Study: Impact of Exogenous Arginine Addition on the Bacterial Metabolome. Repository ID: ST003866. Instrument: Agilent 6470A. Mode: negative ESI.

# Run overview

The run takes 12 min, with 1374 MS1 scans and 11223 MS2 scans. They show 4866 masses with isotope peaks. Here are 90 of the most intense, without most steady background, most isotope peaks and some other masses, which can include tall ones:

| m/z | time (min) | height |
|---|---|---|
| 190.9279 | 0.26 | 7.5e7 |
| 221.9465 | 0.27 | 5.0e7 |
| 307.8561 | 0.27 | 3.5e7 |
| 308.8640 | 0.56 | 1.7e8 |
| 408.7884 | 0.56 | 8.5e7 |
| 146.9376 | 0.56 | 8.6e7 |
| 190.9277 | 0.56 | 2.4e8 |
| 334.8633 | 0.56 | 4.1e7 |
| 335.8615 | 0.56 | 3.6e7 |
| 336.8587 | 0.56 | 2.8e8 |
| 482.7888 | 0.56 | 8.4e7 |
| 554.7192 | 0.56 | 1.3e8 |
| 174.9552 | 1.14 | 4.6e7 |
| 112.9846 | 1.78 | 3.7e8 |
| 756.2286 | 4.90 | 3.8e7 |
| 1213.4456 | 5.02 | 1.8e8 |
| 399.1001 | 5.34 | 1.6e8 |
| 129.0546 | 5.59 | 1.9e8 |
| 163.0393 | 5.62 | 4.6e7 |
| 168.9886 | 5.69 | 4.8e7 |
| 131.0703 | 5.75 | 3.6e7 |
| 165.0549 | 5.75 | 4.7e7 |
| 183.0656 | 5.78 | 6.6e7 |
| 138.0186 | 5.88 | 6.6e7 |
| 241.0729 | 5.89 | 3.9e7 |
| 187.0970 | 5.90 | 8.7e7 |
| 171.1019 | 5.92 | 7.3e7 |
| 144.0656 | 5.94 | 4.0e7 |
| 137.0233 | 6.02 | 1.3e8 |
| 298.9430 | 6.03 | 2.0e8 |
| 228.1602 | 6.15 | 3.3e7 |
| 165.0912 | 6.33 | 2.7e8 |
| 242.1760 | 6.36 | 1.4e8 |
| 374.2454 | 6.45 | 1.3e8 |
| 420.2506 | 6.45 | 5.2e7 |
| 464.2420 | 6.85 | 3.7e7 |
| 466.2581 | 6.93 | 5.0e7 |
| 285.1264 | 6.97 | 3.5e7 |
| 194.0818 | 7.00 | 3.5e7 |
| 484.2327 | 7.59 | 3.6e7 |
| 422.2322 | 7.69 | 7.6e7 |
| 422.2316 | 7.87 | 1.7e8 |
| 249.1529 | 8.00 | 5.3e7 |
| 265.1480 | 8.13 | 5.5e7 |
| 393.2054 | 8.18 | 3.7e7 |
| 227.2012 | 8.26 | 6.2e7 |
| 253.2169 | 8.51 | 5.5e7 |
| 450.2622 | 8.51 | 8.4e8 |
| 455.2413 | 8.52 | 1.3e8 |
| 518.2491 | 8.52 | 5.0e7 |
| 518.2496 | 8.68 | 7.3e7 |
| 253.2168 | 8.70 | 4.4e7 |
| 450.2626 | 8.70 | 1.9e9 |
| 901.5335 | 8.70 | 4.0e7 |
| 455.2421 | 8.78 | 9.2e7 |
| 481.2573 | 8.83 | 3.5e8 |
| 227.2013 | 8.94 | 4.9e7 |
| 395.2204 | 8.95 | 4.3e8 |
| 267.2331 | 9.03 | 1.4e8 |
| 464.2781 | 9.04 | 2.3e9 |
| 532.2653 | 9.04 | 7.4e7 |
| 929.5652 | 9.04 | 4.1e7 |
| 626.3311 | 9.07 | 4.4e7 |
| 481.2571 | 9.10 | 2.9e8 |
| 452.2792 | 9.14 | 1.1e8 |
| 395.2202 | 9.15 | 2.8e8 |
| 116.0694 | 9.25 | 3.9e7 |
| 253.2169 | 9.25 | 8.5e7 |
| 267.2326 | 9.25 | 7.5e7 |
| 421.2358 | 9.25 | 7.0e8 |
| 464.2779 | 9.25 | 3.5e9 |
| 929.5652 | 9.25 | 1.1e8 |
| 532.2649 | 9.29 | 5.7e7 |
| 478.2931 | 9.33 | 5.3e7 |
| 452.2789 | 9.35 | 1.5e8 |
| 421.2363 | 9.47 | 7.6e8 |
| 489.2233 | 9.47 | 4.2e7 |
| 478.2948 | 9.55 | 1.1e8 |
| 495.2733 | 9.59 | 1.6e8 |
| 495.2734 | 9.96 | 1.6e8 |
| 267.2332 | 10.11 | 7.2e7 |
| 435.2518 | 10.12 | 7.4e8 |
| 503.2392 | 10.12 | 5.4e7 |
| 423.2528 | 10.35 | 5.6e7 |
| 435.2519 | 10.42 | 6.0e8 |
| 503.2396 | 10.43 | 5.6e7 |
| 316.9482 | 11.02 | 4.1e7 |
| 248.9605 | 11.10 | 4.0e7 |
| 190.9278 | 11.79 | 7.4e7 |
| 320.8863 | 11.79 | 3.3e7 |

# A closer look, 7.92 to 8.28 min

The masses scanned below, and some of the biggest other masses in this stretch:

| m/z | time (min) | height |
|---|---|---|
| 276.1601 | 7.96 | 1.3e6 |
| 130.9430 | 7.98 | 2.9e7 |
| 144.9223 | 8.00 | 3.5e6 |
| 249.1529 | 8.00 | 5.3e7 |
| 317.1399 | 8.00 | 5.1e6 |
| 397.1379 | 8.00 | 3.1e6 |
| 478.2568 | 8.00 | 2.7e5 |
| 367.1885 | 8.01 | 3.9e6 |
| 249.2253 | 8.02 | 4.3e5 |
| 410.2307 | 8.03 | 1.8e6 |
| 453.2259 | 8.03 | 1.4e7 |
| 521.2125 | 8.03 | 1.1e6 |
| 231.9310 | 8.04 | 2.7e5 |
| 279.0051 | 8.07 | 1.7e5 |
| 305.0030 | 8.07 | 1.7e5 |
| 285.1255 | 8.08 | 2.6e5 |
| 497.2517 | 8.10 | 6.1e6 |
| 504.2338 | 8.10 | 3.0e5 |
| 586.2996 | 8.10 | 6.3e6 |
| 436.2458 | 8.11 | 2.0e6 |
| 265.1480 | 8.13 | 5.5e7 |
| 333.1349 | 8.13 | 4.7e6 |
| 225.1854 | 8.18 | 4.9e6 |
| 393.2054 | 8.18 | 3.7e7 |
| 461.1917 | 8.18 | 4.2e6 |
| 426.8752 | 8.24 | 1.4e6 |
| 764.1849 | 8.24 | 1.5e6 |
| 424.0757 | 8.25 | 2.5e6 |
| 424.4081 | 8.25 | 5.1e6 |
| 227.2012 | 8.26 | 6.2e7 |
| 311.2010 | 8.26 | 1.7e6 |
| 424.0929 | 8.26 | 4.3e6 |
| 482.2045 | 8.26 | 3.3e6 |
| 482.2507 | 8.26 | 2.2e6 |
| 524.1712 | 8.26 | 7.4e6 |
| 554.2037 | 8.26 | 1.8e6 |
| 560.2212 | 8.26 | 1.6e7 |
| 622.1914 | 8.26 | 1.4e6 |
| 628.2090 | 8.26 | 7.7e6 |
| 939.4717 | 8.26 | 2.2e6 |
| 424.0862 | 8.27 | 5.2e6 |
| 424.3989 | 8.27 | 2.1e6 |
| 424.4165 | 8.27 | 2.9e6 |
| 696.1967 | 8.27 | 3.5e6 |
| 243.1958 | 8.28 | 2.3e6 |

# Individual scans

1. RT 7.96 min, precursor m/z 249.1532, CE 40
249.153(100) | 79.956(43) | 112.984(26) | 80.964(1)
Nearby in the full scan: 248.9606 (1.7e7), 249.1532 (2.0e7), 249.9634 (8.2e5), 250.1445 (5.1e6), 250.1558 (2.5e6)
Likely 1-dodecanesulfonic acid, CCCCCCCCCCCCS(=O)(=O)O or a close isomer (C12H26O3S, [M-H]-). (p = 0.71) Class: Organic sulfonic acids and derivatives.

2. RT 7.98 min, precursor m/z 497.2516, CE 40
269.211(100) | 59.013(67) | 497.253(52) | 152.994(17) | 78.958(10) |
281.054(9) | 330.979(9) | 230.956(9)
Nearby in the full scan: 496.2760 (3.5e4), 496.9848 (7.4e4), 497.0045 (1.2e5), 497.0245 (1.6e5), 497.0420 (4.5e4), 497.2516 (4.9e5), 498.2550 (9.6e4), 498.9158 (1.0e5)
Composition C22H42O10P-; not identified further. (p = 0.93). Class: Glycerophospholipids.
Fragment ions:
497.253 = C22H42O10P- precursor
269.211 = C16H29O3-
230.956 = C3H4O10P-
152.994 = C3H6O5P-
78.958 = O3P-
59.013 = C2H3O2-

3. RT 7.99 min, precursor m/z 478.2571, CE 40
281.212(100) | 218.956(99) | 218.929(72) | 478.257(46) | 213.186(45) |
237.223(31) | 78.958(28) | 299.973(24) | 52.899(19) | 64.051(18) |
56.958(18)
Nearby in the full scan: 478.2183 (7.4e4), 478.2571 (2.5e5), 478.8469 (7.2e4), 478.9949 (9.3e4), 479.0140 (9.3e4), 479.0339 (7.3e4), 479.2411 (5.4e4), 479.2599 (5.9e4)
Best ion formula, uncertain: C22H41NO8P-. This scan alone may not settle the call.

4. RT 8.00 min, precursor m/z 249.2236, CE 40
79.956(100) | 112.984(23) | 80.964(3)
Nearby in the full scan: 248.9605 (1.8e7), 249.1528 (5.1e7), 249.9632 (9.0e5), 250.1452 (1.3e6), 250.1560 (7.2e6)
Best ion formula, uncertain: C17H29O-. Another ion of the same compound would help confirm this. The spectrum may be mixed.

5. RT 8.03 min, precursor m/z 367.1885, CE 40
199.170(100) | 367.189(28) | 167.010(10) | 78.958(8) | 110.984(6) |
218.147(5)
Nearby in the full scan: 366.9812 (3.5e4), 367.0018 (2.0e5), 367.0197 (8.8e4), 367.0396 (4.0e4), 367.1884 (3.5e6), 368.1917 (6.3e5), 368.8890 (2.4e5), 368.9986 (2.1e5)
Ion C16H32O7P-, likely [M-H]- of C16H33O7P; structure open. (p = 0.97). Class: Glycerophospholipids.
Fragment ions:
367.189 = C16H32O7P- precursor
199.170 = C12H23O2-
167.010 = C4H8O5P-
110.984 = CH4O4P-
78.958 = O3P-
Structure candidates for C16H33O7P [M-H]-, most likely first:
14% CCCCCCCCCCCC(=O)OCC(O)COP(=O)(O)OC (in silico)
8% (2-methoxy-3-phosphonooxypropyl) dodecanoate, CCCCCCCCCCCC(=O)OCC(COP(=O)(O)O)OC
5% CCCCCCCCCCCC(=O)OC(CO)COP(=O)(O)OC (in silico)
73% not listed

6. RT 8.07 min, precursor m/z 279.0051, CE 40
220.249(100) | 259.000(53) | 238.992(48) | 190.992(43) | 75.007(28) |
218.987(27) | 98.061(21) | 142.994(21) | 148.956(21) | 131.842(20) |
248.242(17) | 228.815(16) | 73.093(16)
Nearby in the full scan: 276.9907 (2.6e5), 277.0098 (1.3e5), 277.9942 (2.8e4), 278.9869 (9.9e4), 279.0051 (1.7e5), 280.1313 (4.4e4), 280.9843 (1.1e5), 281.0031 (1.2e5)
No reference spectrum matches. No confident formula. Precursor loses HF to 259.000.

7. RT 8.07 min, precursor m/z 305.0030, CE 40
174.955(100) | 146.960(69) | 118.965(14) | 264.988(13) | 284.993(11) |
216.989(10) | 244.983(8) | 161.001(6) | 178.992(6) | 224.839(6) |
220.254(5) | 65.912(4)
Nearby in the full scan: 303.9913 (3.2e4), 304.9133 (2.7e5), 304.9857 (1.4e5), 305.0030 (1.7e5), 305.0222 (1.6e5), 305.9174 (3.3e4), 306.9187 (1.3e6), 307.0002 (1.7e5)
Likely inorganic or metal-containing ion. (p = 0.80) The spectrum may be mixed.

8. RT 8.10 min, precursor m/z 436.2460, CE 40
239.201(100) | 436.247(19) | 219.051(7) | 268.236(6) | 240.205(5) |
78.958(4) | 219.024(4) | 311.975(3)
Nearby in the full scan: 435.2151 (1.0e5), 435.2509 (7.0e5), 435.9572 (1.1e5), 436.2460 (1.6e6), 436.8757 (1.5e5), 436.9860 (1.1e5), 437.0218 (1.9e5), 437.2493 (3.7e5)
lysophosphatidylethanolamine; LPE 15:1; C20H40NO7P; [M-H]-.
Fragment ions:
436.247 = C20H39NO7P- precursor
239.201 = C15H27O2-
78.958 = O3P-

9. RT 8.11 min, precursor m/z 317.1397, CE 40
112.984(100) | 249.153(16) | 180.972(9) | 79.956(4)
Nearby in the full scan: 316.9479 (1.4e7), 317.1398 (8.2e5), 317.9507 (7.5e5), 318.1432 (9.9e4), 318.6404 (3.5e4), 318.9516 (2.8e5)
Appears at about the same time as scan 1, and the two masses fit one molecule, C12H26O3S, as [M-H]- there and [M-H+HCOONa]- here. [M-H+HCOONa]- of C12H26O3S; a weak lead is 1-dodecanesulfonic acid, CCCCCCCCCCCCS(=O)(=O)O or something close to it. (p = 0.68) Class: Organic sulfonic acids and derivatives. Another ion of the same compound would help confirm this. The spectrum may be mixed.
Fragment ions:
249.153 = C12H25O3S- (loss of CHNaO2)
112.984 = C2H2NaO4-

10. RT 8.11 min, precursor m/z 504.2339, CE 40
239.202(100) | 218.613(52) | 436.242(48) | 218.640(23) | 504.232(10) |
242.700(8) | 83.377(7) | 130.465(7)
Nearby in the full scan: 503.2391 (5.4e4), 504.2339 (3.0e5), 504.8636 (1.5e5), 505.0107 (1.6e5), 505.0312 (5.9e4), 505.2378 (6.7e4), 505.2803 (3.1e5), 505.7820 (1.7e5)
Comes out with scan 8, and together they fit one molecule, C20H40NO7P, as [M-H]- there and [M-H+HCOONa]- here. A weak lead: LPE 15:1, C20H40NO7P, [M-H+HCOONa]-. Another ion of the same compound would help confirm this. (p = 0.68).
Fragment ions:
504.232 = C21H40NNaO9P- precursor
239.202 = C15H27O2-

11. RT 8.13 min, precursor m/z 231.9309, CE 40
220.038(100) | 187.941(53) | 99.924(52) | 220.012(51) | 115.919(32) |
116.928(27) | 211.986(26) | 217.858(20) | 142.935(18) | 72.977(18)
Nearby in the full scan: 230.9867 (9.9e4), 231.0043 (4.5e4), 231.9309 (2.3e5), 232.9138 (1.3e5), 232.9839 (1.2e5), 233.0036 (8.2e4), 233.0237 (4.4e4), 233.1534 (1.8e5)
Likely inorganic or metal-containing ion. (p = 0.65)

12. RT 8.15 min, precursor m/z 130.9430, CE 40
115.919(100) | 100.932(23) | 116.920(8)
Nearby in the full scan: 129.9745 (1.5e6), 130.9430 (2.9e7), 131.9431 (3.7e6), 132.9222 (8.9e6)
Likely inorganic or metal-containing ion. (p = 0.80)

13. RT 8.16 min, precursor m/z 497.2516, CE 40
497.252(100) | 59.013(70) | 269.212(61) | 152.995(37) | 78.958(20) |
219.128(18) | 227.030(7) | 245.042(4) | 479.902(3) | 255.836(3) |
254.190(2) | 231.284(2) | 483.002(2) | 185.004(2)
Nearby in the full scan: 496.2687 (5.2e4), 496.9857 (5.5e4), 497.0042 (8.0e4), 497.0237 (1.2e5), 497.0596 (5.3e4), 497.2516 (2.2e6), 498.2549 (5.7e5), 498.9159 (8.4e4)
Best ion formula, uncertain: C22H42O10P-.
Fragment ions:
497.252 = C22H42O10P- precursor
269.212 = C16H29O3-
227.030 = C6H12O7P-
152.995 = C3H6O5P-
78.958 = O3P-
59.013 = C2H3O2-

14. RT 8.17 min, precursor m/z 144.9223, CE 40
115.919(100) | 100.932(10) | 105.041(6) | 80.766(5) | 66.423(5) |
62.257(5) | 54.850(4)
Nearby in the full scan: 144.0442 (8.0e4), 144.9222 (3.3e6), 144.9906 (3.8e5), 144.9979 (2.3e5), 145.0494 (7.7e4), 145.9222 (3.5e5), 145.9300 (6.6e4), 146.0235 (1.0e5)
Likely inorganic or metal-containing ion. This scan alone may not settle the call. (p = 0.69)

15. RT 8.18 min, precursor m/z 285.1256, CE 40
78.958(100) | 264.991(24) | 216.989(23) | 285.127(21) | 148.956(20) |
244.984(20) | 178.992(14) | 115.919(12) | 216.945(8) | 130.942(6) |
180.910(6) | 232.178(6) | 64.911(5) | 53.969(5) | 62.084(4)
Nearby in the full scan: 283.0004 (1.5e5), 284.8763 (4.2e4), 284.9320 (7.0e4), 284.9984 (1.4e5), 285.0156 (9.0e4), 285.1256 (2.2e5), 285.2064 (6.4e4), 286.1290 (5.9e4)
Best ion formula, uncertain: C14H22O4P-. The spectrum may be mixed.

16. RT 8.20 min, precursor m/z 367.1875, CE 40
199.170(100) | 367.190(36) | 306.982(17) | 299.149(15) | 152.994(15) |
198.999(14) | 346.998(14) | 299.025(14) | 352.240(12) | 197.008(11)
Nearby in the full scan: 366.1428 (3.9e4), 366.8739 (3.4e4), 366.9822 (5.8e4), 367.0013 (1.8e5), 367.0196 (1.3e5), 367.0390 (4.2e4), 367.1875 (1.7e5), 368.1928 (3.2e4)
Best ion formula, uncertain: C16H32O7P-. (p = 0.52) The spectrum may be mixed.
Fragment ions:
367.190 = C16H32O7P- precursor
199.170 = C12H23O2-
198.999 = C4H8O7P-
152.994 = C3H6O5P-
Structure candidates for C16H33O7P [M-H]-, most likely first:
26% (2-methoxy-3-phosphonooxypropyl) dodecanoate, CCCCCCCCCCCC(=O)OCC(COP(=O)(O)O)OC
4% (3-hydroxy-4-phosphonooxybutan-2-yl) dodecanoate, CCCCCCCCCCCC(=O)OC(C)C(O)COP(=O)(O)O
70% not listed

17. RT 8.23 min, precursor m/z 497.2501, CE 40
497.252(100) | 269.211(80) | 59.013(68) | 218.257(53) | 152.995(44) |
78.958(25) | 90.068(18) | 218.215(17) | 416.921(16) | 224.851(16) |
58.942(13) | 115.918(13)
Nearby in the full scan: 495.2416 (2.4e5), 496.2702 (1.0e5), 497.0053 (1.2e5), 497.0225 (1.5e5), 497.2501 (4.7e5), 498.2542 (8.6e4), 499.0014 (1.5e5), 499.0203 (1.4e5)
Best ion formula, uncertain: C22H42O10P-.
Fragment ions:
497.252 = C22H42O10P- precursor
269.211 = C16H29O3-
152.995 = C3H6O5P-
78.958 = O3P-
59.013 = C2H3O2-

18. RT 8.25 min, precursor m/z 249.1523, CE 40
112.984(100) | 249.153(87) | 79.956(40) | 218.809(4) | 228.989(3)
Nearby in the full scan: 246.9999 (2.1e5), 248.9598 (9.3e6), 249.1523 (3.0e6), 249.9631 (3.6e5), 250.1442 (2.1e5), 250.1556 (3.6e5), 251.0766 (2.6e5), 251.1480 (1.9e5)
Composition C12H25O3S-; not identified further. The spectrum may be mixed.

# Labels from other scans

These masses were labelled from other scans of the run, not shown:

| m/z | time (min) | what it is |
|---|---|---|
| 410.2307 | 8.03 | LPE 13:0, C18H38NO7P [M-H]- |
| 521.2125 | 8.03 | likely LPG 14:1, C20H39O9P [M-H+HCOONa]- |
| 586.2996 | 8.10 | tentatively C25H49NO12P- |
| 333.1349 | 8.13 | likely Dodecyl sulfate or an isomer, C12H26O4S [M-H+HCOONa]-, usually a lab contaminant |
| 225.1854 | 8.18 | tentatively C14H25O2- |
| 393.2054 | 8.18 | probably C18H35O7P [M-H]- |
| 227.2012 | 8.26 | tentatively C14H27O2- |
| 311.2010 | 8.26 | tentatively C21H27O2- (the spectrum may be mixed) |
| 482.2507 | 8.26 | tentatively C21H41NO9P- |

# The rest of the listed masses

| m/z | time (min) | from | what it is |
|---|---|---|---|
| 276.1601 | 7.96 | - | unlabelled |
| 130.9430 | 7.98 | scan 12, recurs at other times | probably an inorganic or metal-containing ion (perhaps background, or a peak's tail) |
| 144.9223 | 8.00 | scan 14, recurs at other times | probably an inorganic or metal-containing ion (perhaps background, or a peak's tail) |
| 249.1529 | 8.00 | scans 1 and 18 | likely 1-dodecanesulfonic acid or an isomer, C12H26O3S [M-H]-, usually a lab contaminant |
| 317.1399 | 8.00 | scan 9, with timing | probably [M-H+HCOONa]- of the molecule that gives 249.1529 (likely 1-dodecanesulfonic acid or an isomer), usually a lab contaminant |
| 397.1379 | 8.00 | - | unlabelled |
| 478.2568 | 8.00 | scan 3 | tentatively C22H41NO8P- |
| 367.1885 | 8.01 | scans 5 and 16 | probably C16H33O7P [M-H]- |
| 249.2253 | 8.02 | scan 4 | tentatively C17H29O- (the spectrum may be mixed) |
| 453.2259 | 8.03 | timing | probably [M-H]- of the molecule that gives 521.2125 (likely LPG 14:1) |
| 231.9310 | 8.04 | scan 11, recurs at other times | probably an inorganic or metal-containing ion (perhaps background, or a peak's tail) |
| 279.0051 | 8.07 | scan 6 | unlabelled |
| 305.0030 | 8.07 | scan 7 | probably an inorganic or metal-containing ion |
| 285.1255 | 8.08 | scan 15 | tentatively C14H22O4P- (the spectrum may be mixed) |
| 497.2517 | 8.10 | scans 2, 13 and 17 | C22H42O10P- |
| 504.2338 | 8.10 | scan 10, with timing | probably [M-H+HCOONa]- of the molecule that gives 436.2458 (LPE 15:1) |
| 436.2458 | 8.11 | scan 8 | LPE 15:1, C20H40NO7P [M-H]- |
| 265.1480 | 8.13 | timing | probably [M-H]- of the molecule that gives 333.1349 (likely Dodecyl sulfate or an isomer), usually a lab contaminant |
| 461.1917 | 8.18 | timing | probably [M-H+HCOONa]- of the molecule that gives 393.2054 (C18H35O7P) |
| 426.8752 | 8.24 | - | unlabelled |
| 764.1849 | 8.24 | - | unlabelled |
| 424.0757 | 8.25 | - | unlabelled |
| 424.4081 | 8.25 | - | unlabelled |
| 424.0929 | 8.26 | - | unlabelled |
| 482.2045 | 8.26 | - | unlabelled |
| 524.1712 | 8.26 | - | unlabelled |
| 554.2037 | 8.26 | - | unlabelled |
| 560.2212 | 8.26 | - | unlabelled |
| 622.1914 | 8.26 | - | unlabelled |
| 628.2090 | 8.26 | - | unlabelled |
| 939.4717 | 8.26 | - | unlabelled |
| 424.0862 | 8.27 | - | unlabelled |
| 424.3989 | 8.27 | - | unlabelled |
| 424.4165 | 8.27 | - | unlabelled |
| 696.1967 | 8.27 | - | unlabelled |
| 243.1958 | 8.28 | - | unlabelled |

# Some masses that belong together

- At 8.00 min, 2 masses probably come from one molecule, likely 1-dodecanesulfonic acid or an isomer (C12H26O3S), usually a lab contaminant: 249.1529 [M-H]- and 317.1399 [M-H+HCOONa]-.
- At 8.03 min, 2 masses probably come from one molecule, likely LPG 14:1 (C20H39O9P): 521.2125 [M-H+HCOONa]- and 453.2259 [M-H]-.
- At 8.11 min, 2 masses probably come from one molecule, LPE 15:1 (C20H40NO7P): 436.2458 [M-H]- and 504.2338 [M-H+HCOONa]-.
- At 8.13 min, 2 masses probably come from one molecule, likely Dodecyl sulfate or an isomer (C12H26O4S), usually a lab contaminant: 333.1349 [M-H+HCOONa]- and 265.1480 [M-H]-.
- At 8.18 min, 2 masses probably come from one molecule, C18H35O7P: 393.2054 [M-H]- and 461.1917 [M-H+HCOONa]-.